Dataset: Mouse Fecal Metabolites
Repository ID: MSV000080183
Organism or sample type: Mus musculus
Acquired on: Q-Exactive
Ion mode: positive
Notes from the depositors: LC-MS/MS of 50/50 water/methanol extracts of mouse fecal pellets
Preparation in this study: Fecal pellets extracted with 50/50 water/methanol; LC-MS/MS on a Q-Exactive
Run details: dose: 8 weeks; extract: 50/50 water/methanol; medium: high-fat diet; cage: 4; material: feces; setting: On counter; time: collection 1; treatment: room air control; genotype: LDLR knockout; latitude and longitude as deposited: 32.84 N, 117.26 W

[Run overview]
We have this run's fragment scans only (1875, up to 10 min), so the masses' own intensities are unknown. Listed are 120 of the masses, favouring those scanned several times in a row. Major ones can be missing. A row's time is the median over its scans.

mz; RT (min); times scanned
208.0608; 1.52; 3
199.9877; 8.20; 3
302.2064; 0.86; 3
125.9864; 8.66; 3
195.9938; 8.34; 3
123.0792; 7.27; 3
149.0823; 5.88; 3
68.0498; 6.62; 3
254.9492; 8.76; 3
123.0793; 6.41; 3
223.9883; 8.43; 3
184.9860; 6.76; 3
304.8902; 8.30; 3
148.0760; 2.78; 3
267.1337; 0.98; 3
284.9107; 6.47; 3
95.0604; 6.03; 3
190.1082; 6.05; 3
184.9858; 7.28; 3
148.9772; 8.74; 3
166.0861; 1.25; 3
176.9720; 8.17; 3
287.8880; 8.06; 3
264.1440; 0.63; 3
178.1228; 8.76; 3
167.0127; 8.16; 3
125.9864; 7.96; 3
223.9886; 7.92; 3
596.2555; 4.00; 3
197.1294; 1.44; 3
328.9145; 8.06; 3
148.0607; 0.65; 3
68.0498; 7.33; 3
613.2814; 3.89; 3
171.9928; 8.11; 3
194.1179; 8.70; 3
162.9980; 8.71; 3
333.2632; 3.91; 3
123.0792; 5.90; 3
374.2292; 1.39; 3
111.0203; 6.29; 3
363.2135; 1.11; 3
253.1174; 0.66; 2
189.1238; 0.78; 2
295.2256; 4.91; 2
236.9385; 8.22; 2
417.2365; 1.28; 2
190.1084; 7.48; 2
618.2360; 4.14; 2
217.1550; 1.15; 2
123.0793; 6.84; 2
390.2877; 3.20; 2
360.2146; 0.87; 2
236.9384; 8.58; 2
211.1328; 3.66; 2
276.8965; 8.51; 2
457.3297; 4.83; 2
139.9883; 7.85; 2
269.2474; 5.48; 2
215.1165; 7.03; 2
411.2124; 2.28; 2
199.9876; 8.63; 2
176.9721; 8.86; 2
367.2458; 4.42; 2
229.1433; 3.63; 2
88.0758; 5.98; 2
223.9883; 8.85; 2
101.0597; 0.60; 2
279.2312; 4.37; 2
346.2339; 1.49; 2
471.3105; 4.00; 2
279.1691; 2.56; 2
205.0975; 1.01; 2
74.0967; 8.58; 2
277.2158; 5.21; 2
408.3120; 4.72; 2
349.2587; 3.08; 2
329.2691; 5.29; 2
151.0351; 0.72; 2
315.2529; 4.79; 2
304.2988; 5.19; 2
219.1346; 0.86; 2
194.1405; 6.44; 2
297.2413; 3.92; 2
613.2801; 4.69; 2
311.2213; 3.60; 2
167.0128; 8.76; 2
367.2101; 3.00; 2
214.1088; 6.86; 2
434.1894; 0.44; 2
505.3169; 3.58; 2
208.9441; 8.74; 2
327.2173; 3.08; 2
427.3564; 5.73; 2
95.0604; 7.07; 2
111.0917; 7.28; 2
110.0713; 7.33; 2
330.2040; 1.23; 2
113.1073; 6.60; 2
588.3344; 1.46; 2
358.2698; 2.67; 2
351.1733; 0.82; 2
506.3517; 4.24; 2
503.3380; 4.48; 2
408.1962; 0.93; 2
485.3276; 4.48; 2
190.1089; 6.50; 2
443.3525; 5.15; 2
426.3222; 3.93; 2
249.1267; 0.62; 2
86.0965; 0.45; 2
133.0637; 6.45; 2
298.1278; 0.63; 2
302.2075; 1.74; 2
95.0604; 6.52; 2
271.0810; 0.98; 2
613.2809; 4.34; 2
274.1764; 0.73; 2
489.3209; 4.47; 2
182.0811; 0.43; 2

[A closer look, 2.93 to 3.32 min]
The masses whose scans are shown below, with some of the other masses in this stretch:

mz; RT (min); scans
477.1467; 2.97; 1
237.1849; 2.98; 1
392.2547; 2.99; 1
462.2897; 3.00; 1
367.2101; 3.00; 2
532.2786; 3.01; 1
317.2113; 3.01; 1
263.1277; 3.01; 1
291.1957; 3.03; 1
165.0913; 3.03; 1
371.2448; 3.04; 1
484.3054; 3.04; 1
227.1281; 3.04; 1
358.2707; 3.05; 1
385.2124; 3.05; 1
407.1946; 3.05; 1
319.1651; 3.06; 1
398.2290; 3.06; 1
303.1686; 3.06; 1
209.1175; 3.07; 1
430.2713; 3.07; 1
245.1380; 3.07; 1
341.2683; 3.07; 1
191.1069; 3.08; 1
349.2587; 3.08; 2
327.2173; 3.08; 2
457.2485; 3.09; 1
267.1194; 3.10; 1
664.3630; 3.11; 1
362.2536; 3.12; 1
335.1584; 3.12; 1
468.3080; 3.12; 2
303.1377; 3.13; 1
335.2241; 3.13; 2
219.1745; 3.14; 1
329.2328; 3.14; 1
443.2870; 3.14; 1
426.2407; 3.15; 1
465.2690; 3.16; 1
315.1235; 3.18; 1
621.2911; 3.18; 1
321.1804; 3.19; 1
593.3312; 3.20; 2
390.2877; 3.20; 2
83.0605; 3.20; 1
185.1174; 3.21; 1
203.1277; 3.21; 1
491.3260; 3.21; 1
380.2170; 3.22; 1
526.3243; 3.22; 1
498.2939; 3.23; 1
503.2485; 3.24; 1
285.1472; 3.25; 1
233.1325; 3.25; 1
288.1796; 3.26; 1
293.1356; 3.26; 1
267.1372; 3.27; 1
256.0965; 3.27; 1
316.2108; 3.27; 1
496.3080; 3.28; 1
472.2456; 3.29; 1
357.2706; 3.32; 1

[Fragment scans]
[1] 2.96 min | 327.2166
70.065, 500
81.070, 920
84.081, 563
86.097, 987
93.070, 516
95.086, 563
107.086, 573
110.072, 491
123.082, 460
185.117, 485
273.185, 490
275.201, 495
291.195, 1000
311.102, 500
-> Mass differences fit 2 H2O to 291.195, 3 H2O to 273.185. By mass alone: 107.086 C8H11+, 95.086 C7H11+, 93.070 C7H9+, 86.097 C5H12N+, 84.081 C5H10N+, 81.070 C6H9+, 70.065 C4H8N+. Commonly read as 86.097 (leucine or isoleucine immonium), 84.081 (lysine or pipecolate immonium), 70.065 (proline immonium), though other structures fit.

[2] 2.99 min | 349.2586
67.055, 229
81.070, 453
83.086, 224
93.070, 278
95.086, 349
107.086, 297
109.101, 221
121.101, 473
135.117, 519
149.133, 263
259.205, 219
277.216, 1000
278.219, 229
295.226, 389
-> Mass differences fit 3 H2O to 295.226. By mass alone: 149.133 C11H17+, 135.117 C10H15+, 109.101 C8H13+, 107.086 C8H11+, 95.086 C7H11+, 93.070 C7H9+, 83.086 C6H11+, 81.070 C6H9+, 67.055 C5H7+.

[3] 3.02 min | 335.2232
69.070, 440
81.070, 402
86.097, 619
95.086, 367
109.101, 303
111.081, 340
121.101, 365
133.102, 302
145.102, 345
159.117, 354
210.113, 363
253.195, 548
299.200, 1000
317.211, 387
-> By mass alone: 159.117 C12H15+, 145.102 C11H13+, 133.102 C10H13+, 109.101 C8H13+, 95.086 C7H11+, 86.097 C5H12N+, 81.070 C6H9+, 69.070 C5H9+. Commonly read as 86.097 (leucine or isoleucine immonium), though other structures fit.

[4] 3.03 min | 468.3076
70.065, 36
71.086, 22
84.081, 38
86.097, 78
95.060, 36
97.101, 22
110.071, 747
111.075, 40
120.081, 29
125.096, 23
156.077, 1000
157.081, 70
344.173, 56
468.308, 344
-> C24H42N3O6+; most likely C24H41N3O6 as [M+H]+. No structure assigned. (p = 0.94).
Annotated peaks: m/z 468.308 C24H42N3O6+ (precursor); m/z 156.077 C6H10N3O2+; m/z 110.071 C5H8N3+; m/z 86.097 C5H12N+

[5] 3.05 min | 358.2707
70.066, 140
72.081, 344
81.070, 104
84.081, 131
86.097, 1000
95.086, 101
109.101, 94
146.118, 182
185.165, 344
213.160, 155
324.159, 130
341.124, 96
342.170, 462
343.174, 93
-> C18H36N3O4+; most likely C18H35N3O4 as [M+H]+. No structure assigned. This scan alone may not settle the call. (p = 0.88).
Annotated peaks: m/z 213.160 C11H21N2O2+ loss of C7H15NO2; m/z 185.165 C10H21N2O+ loss of C8H15NO3; m/z 146.118 C7H16NO2+; m/z 109.101 C8H13+; m/z 95.086 C7H11+; m/z 86.097 C5H12N+; m/z 84.081 C5H10N+; m/z 81.070 C6H9+; m/z 72.081 C4H10N+; m/z 70.066 C4H8N+
Ranked candidates for C18H35N3O4 [M+H]+: 12% Leu-leu-leu, CC(C)CC(N)C(=O)NC(CC(C)C)C(=O)NC(CC(C)C)C(=O)O; 3% Ile-Ile-Ile, CCC(C)C(N)C(=O)NC(C(=O)NC(C(=O)O)C(C)CC)C(C)CC; 85% none of these

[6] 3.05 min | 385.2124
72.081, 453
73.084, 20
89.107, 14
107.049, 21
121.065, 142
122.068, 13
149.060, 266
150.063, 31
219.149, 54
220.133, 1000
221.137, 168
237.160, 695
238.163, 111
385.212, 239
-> Ion formula C22H29N2O4+; adduct and structure open. (p = 0.98).
Annotated peaks: m/z 385.212 C22H29N2O4+ (precursor); m/z 237.160 C13H21N2O2+ loss of C9H8O2; m/z 220.133 C13H18NO2+ loss of C9H11NO2; m/z 219.149 C13H19N2O+ loss of C9H10O3; m/z 149.060 C9H9O2+; m/z 121.065 C8H9O+; m/z 72.081 C4H10N+

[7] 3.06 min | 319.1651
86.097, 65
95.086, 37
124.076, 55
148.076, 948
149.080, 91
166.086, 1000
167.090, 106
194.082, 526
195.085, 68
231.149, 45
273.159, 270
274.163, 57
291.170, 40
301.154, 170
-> C17H23N2O4+; most likely C17H22N2O4 as [M+H]+. No structure assigned. (p = 0.92).
Annotated peaks: m/z 301.154 C17H21N2O3+ loss of H2O; m/z 291.170 C16H23N2O3+ loss of CO; m/z 273.159 C16H21N2O2+ loss of CH2O2; m/z 231.149 C14H19N2O+ loss of C3H4O3; m/z 194.082 C10H12NO3+ loss of C7H11NO; m/z 166.086 C9H12NO2+ loss of C8H11NO2; m/z 148.076 C9H10NO+ loss of C8H13NO3; m/z 124.076 C7H10NO+ loss of C10H13NO3; m/z 86.097 C5H12N+

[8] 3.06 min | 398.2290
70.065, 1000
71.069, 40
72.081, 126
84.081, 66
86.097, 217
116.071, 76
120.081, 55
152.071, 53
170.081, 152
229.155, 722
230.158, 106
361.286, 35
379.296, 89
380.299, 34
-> Tentative composition C19H32N3O6+. (p = 0.55).
Annotated peaks: m/z 229.155 C11H21N2O3+ loss of C8H11NO3; m/z 170.081 C8H12NO3+; m/z 152.071 C8H10NO2+; m/z 120.081 C8H10N+; m/z 116.071 C5H10NO2+; m/z 86.097 C5H12N+; m/z 84.081 C5H10N+; m/z 72.081 C4H10N+; m/z 70.065 C4H8N+

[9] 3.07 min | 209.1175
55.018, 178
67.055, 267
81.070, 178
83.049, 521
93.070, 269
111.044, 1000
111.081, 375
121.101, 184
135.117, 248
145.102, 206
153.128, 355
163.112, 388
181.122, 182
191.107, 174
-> Ion formula C12H17O3+; adduct and structure open. (p = 1.00).
Annotated peaks: m/z 191.107 C12H15O2+ loss of H2O; m/z 181.122 C11H17O2+ loss of CO; m/z 163.112 C11H15O+ loss of CH2O2; m/z 153.128 C10H17O+ loss of C2O2; m/z 145.102 C11H13+ loss of CH2O2 + H2O; m/z 135.117 C10H15+ loss of C2H2O3; m/z 111.081 C7H11O+ loss of C5H6O2; m/z 111.044 C6H7O2+ loss of C6H10O; m/z 93.070 C7H9+ loss of C5H8O3; m/z 83.049 C5H7O+ loss of C7H10O2; m/z 81.070 C6H9+ loss of C6H8O3; m/z 67.055 C5H7+ loss of C7H10O3; m/z 55.018 C3H3O+ loss of C9H14O2

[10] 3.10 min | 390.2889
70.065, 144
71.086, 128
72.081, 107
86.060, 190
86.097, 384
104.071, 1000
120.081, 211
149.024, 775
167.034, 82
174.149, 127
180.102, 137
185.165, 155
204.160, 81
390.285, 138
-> By mass alone: 120.081 C8H10N+, 104.071 C4H10NO2+, 86.097 C5H12N+, 86.060 C4H8NO+, 72.081 C4H10N+, 71.086 C5H11+, 70.065 C4H8N+. Commonly read as 120.081 (phenylalanine immonium), 86.097 (leucine or isoleucine immonium), though other structures fit.

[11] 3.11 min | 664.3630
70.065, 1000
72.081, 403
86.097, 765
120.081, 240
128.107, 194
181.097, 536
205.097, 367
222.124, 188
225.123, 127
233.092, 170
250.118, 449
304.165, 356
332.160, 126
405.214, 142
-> Tentative composition C35H54NO11+. This spectrum alone may not be enough to confirm it. (p = 0.56).
Annotated peaks: m/z 405.214 C19H33O9+

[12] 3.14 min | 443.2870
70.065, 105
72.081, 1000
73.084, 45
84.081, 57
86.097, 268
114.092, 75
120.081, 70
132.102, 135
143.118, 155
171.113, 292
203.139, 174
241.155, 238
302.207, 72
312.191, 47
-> By mass alone: 120.081 C8H10N+, 86.097 C5H12N+, 84.081 C5H10N+, 72.081 C4H10N+, 70.065 C4H8N+. Commonly read as 86.097 (leucine or isoleucine immonium), though other structures fit.

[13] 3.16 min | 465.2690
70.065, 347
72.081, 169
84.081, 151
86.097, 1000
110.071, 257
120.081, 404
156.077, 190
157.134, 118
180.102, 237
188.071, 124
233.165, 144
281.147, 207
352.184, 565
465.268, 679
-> By mass alone: 120.081 C8H10N+, 86.097 C5H12N+, 84.081 C5H10N+, 72.081 C4H10N+, 70.065 C4H8N+. Commonly read as 120.081 (phenylalanine immonium), 86.097 (leucine or isoleucine immonium), 84.081 (lysine or pipecolate immonium), though other structures fit.

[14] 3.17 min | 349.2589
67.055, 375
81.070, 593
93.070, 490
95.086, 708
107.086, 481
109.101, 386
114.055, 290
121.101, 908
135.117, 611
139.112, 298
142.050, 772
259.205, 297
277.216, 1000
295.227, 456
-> Mass differences fit 3 H2O to 295.227. By mass alone: 142.050 C6H8NO3+, 135.117 C10H15+, 114.055 C5H8NO2+, 109.101 C8H13+, 107.086 C8H11+, 95.086 C7H11+, 93.070 C7H9+, 81.070 C6H9+, 67.055 C5H7+.

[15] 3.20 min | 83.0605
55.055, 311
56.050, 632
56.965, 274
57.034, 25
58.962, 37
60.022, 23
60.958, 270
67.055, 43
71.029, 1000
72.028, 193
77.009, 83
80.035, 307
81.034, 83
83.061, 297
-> Ion formula C4H7N2+; adduct and structure open. This scan alone may not settle the call. Some main peaks are unassigned, so the spectrum may be mixed.

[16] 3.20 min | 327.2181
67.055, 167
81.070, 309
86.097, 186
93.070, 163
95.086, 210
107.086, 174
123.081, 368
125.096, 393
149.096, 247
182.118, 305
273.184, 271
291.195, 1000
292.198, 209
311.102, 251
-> By mass alone: 107.086 C8H11+, 95.086 C7H11+, 93.070 C7H9+, 86.097 C5H12N+, 81.070 C6H9+, 67.055 C5H7+. Commonly read as 86.097 (leucine or isoleucine immonium), though other structures fit.

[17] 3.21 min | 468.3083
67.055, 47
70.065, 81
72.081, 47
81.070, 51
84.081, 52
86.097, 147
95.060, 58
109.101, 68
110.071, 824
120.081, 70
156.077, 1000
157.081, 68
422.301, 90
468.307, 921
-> C24H42N3O6+; most likely C24H41N3O6 as [M+H]+. No structure assigned. (p = 0.91). Class: Carboxylic acids and derivatives.
Annotated peaks: m/z 468.307 C24H42N3O6+ (precursor); m/z 422.301 C23H40N3O4+ loss of CH2O2; m/z 156.077 C6H10N3O2+; m/z 120.081 C8H10N+; m/z 110.071 C5H8N3+; m/z 109.101 C8H13+; m/z 95.060 C5H7N2+; m/z 86.097 C5H12N+; m/z 84.081 C5H10N+; m/z 81.070 C6H9+; m/z 72.081 C4H10N+; m/z 70.065 C4H8N+; m/z 67.055 C5H7+

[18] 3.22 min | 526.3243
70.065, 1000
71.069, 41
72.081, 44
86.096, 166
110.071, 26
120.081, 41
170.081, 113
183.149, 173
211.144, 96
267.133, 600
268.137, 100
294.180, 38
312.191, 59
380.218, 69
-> Tentative composition C25H44N5O7+. (p = 0.69).
Annotated peaks: m/z 380.218 C19H30N3O5+ loss of C6H14N2O2; m/z 267.133 C13H19N2O4+; m/z 211.144 C11H19N2O2+; m/z 183.149 C10H19N2O+; m/z 170.081 C8H12NO3+; m/z 120.081 C8H10N+; m/z 86.096 C5H12N+; m/z 72.081 C4H10N+; m/z 70.065 C4H8N+

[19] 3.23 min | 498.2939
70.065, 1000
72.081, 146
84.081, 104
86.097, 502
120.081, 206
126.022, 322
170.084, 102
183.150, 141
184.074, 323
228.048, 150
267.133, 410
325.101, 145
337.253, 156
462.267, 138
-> By mass alone: 120.081 C8H10N+, 86.097 C5H12N+, 84.081 C5H10N+, 72.081 C4H10N+, 70.065 C4H8N+. Commonly read as 120.081 (phenylalanine immonium), 70.065 (proline immonium), though other structures fit.

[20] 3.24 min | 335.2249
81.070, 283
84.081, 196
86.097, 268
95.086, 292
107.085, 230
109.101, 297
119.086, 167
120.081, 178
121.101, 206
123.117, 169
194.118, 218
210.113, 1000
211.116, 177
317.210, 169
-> By mass alone: 123.117 C9H15+, 120.081 C8H10N+, 119.086 C9H11+, 109.101 C8H13+, 107.085 C8H11+, 95.086 C7H11+, 86.097 C5H12N+, 84.081 C5H10N+, 81.070 C6H9+. Commonly read as 120.081 (phenylalanine immonium), 86.097 (leucine or isoleucine immonium), 84.081 (lysine or pipecolate immonium), though other structures fit.

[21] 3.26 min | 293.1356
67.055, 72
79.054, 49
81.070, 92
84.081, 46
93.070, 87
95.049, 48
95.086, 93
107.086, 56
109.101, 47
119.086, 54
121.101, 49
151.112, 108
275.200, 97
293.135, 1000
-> By mass alone: 119.086 C9H11+, 109.101 C8H13+, 107.086 C8H11+, 95.086 C7H11+, 93.070 C7H9+, 84.081 C5H10N+, 81.070 C6H9+, 79.054 C6H7+, 67.055 C5H7+. Commonly read as 84.081 (lysine or pipecolate immonium), though other structures fit.

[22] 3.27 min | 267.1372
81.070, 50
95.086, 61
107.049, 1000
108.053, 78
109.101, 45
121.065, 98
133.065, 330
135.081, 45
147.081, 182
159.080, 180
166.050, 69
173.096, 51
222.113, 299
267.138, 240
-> C18H19O2+; most likely C18H18O2 as [M+H]+. No structure assigned. (p = 0.75).
Annotated peaks: m/z 267.138 C18H19O2+ (precursor); m/z 173.096 C12H13O+ loss of C6H6O; m/z 159.080 C11H11O+ loss of C7H8O; m/z 147.081 C10H11O+ loss of C8H8O; m/z 135.081 C9H11O+ loss of C9H8O; m/z 133.065 C9H9O+ loss of C9H10O; m/z 121.065 C8H9O+ loss of C10H10O; m/z 109.101 C8H13+ loss of C10H6O2; m/z 107.049 C7H7O+ loss of C11H12O; m/z 95.086 C7H11+ loss of C11H8O2; m/z 81.070 C6H9+ loss of C12H10O2
Ranked candidates for C18H18O2 [M+H]+: 8% 4b,5,6,10b,11,12-hexahydrochrysene-2,8-diol, Oc1ccc2c(c1)CCC1c3ccc(O)cc3CCC21; 5% Oc1ccc2c(c1)CCC1(C2)Cc2ccc(O)cc2C1; 4% Oc1ccc2c(c1)CC1(CC2)Cc2ccc(O)cc2C1; 83% none of these

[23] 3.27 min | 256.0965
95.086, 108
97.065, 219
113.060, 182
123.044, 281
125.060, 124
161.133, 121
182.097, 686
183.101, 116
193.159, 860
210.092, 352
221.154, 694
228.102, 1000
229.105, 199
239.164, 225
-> C15H14NO3+; most likely C15H13NO3 as [M+H]+. No structure assigned. (p = 0.86).
Annotated peaks: m/z 228.102 C14H14NO2+ loss of CO; m/z 210.092 C14H12NO+ loss of CH2O2; m/z 182.097 C13H12N+ loss of C2H2O3; m/z 125.060 C7H9O2+ loss of C8H5NO; m/z 123.044 C7H7O2+ loss of C8H7NO; m/z 113.060 C6H9O2+ loss of C9H5NO; m/z 97.065 C6H9O+ loss of C9H5NO2

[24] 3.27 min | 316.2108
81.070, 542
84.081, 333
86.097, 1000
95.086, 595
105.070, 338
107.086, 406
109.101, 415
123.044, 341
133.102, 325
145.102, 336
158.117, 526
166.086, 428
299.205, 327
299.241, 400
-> Ranked ion formulas (unconfirmed): C16H30NO5+ 0.22. By mass alone: 145.102 C11H13+, 133.102 C10H13+, 109.101 C8H13+, 107.086 C8H11+, 105.070 C8H9+, 95.086 C7H11+, 86.097 C5H12N+, 84.081 C5H10N+, 81.070 C6H9+. Commonly read as 86.097 (leucine or isoleucine immonium), 84.081 (lysine or pipecolate immonium), though other structures fit.

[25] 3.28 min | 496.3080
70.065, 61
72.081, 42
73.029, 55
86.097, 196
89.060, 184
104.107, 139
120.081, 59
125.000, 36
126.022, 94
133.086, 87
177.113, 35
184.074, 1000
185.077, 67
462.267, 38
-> C23H47NO8P+; most likely C23H46NO8P as [M+H]+. No structure assigned. (p = 0.92).
Annotated peaks: m/z 184.074 C5H15NO4P+; m/z 133.086 C6H13O3+; m/z 120.081 C8H10N+; m/z 104.107 C5H14NO+; m/z 89.060 C4H9O2+; m/z 86.097 C5H12N+; m/z 73.029 C3H5O2+; m/z 72.081 C4H10N+; m/z 70.065 C4H8N+

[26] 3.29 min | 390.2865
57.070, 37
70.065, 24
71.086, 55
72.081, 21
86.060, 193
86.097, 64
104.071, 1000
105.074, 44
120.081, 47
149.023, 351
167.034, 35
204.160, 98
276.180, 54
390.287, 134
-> Tentative composition C20H40NO6+. This spectrum alone may not be enough to confirm it. (p = 0.63).
Annotated peaks: m/z 390.287 C20H40NO6+ (precursor); m/z 276.180 C13H26NO5+ loss of C7H14O; m/z 204.160 C10H22NO3+ loss of C10H18O3; m/z 149.023 C8H5O3+; m/z 71.086 C5H11+

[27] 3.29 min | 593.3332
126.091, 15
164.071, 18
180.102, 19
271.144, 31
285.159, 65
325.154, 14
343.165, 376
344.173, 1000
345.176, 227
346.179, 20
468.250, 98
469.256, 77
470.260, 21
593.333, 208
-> C33H45N4O6+; most likely C33H44N4O6 as [M+H]+. No structure assigned. (p = 0.74).
Annotated peaks: m/z 593.333 C33H45N4O6+ (precursor); m/z 469.256 C28H37O6+ loss of C5H8N4; m/z 343.165 C19H23N2O4+; m/z 285.159 C17H21N2O2+
Ranked candidates for C33H44N4O6 [M+H]+: 16% CCC1=C(C)C(Cc2[nH]c(C=C3N=C(CC4NC(=O)C(C)C4CC)C(C)=C3CCC(=O)O)c(CCC(=O)O)c2C)NC1=O (in silico); 84% none of these

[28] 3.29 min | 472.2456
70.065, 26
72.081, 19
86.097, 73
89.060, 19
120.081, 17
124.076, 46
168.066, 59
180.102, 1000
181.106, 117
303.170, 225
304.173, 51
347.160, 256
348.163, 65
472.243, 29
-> Tentative composition C25H34N3O6+. This spectrum alone may not be enough to confirm it. (p = 0.58).
Annotated peaks: m/z 472.243 C25H34N3O6+ (precursor); m/z 347.160 C18H23N2O5+ loss of C7H11NO; m/z 303.170 C17H23N2O3+ loss of C8H11NO3; m/z 180.102 C10H14NO2+; m/z 168.066 C8H10NO3+; m/z 124.076 C7H10NO+; m/z 86.097 C5H12N+
Ranked candidates for C25H33N3O6 [M+H]+: 10% O=C(C=Cc1ccc(O)c(O)c1)NCCCCNCCCNC(=O)CCc1ccc(O)c(O)c1; 3% NCCCCN(CCCNC(=O)CCc1ccc(O)c(O)c1)C(=O)C=Cc1ccc(O)c(O)c1 (in silico); 87% none of these

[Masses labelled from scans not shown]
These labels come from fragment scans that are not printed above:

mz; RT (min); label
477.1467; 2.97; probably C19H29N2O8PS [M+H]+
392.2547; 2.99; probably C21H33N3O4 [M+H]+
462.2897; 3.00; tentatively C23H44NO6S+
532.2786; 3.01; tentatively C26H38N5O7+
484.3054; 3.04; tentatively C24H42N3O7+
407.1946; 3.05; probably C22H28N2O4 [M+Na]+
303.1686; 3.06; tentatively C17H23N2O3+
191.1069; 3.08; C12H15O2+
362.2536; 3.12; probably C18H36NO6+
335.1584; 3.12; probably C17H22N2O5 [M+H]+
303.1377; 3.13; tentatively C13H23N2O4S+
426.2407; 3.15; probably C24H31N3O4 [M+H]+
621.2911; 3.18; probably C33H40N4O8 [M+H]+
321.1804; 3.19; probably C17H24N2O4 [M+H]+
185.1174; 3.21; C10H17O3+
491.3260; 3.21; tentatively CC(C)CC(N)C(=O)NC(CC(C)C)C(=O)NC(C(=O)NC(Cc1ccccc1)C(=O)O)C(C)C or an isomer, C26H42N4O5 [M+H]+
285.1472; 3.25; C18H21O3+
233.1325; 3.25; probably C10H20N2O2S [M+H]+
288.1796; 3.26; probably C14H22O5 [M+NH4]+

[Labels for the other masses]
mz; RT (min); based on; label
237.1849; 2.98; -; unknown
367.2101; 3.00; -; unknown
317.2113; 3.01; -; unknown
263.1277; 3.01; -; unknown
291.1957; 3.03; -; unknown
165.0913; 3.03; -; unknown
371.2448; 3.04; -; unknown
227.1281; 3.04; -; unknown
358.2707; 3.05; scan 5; probably C18H35N3O4 [M+H]+
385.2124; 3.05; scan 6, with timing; probably [M+H]+ of the molecule that gives 407.1946 (C22H28N2O4)
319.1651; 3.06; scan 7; probably C17H22N2O4 [M+H]+
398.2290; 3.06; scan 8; tentatively C19H32N3O6+
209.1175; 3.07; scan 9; C12H17O3+
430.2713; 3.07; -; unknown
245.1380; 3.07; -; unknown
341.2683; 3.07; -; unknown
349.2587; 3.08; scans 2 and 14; unknown
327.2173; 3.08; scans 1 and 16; unknown
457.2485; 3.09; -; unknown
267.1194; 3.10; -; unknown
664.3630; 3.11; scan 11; tentatively C35H54NO11+
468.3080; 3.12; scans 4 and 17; probably C24H41N3O6 [M+H]+
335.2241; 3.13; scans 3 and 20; unknown
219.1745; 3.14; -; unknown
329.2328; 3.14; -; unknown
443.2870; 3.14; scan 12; unknown
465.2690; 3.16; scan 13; unknown
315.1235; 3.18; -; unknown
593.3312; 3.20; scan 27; probably C33H44N4O6 [M+H]+
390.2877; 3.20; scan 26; tentatively C20H40NO6+
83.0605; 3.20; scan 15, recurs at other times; probably C4H7N2+ (the spectrum may be mixed) (perhaps background, or a peak's tail)
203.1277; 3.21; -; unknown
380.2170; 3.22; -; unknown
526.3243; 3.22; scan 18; tentatively C25H44N5O7+
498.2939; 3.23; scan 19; unknown
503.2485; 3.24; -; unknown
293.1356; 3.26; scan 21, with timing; probably [M+Na]+ of the molecule that gives 288.1796 (C14H22O5)
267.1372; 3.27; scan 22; probably C18H18O2 [M+H]+
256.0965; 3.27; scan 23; probably C15H13NO3 [M+H]+
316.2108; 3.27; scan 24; unknown
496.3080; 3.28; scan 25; probably C23H46NO8P [M+H]+
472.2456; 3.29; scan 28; tentatively C25H34N3O6+
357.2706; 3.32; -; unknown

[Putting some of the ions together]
- At 3.05 min, 2 masses probably come from one molecule, C22H28N2O4: 407.1946 [M+Na]+ and 385.2124 [M+H]+.
- At 3.26 min, 2 masses probably come from one molecule, C14H22O5: 288.1796 [M+NH4]+ and 293.1356 [M+Na]+.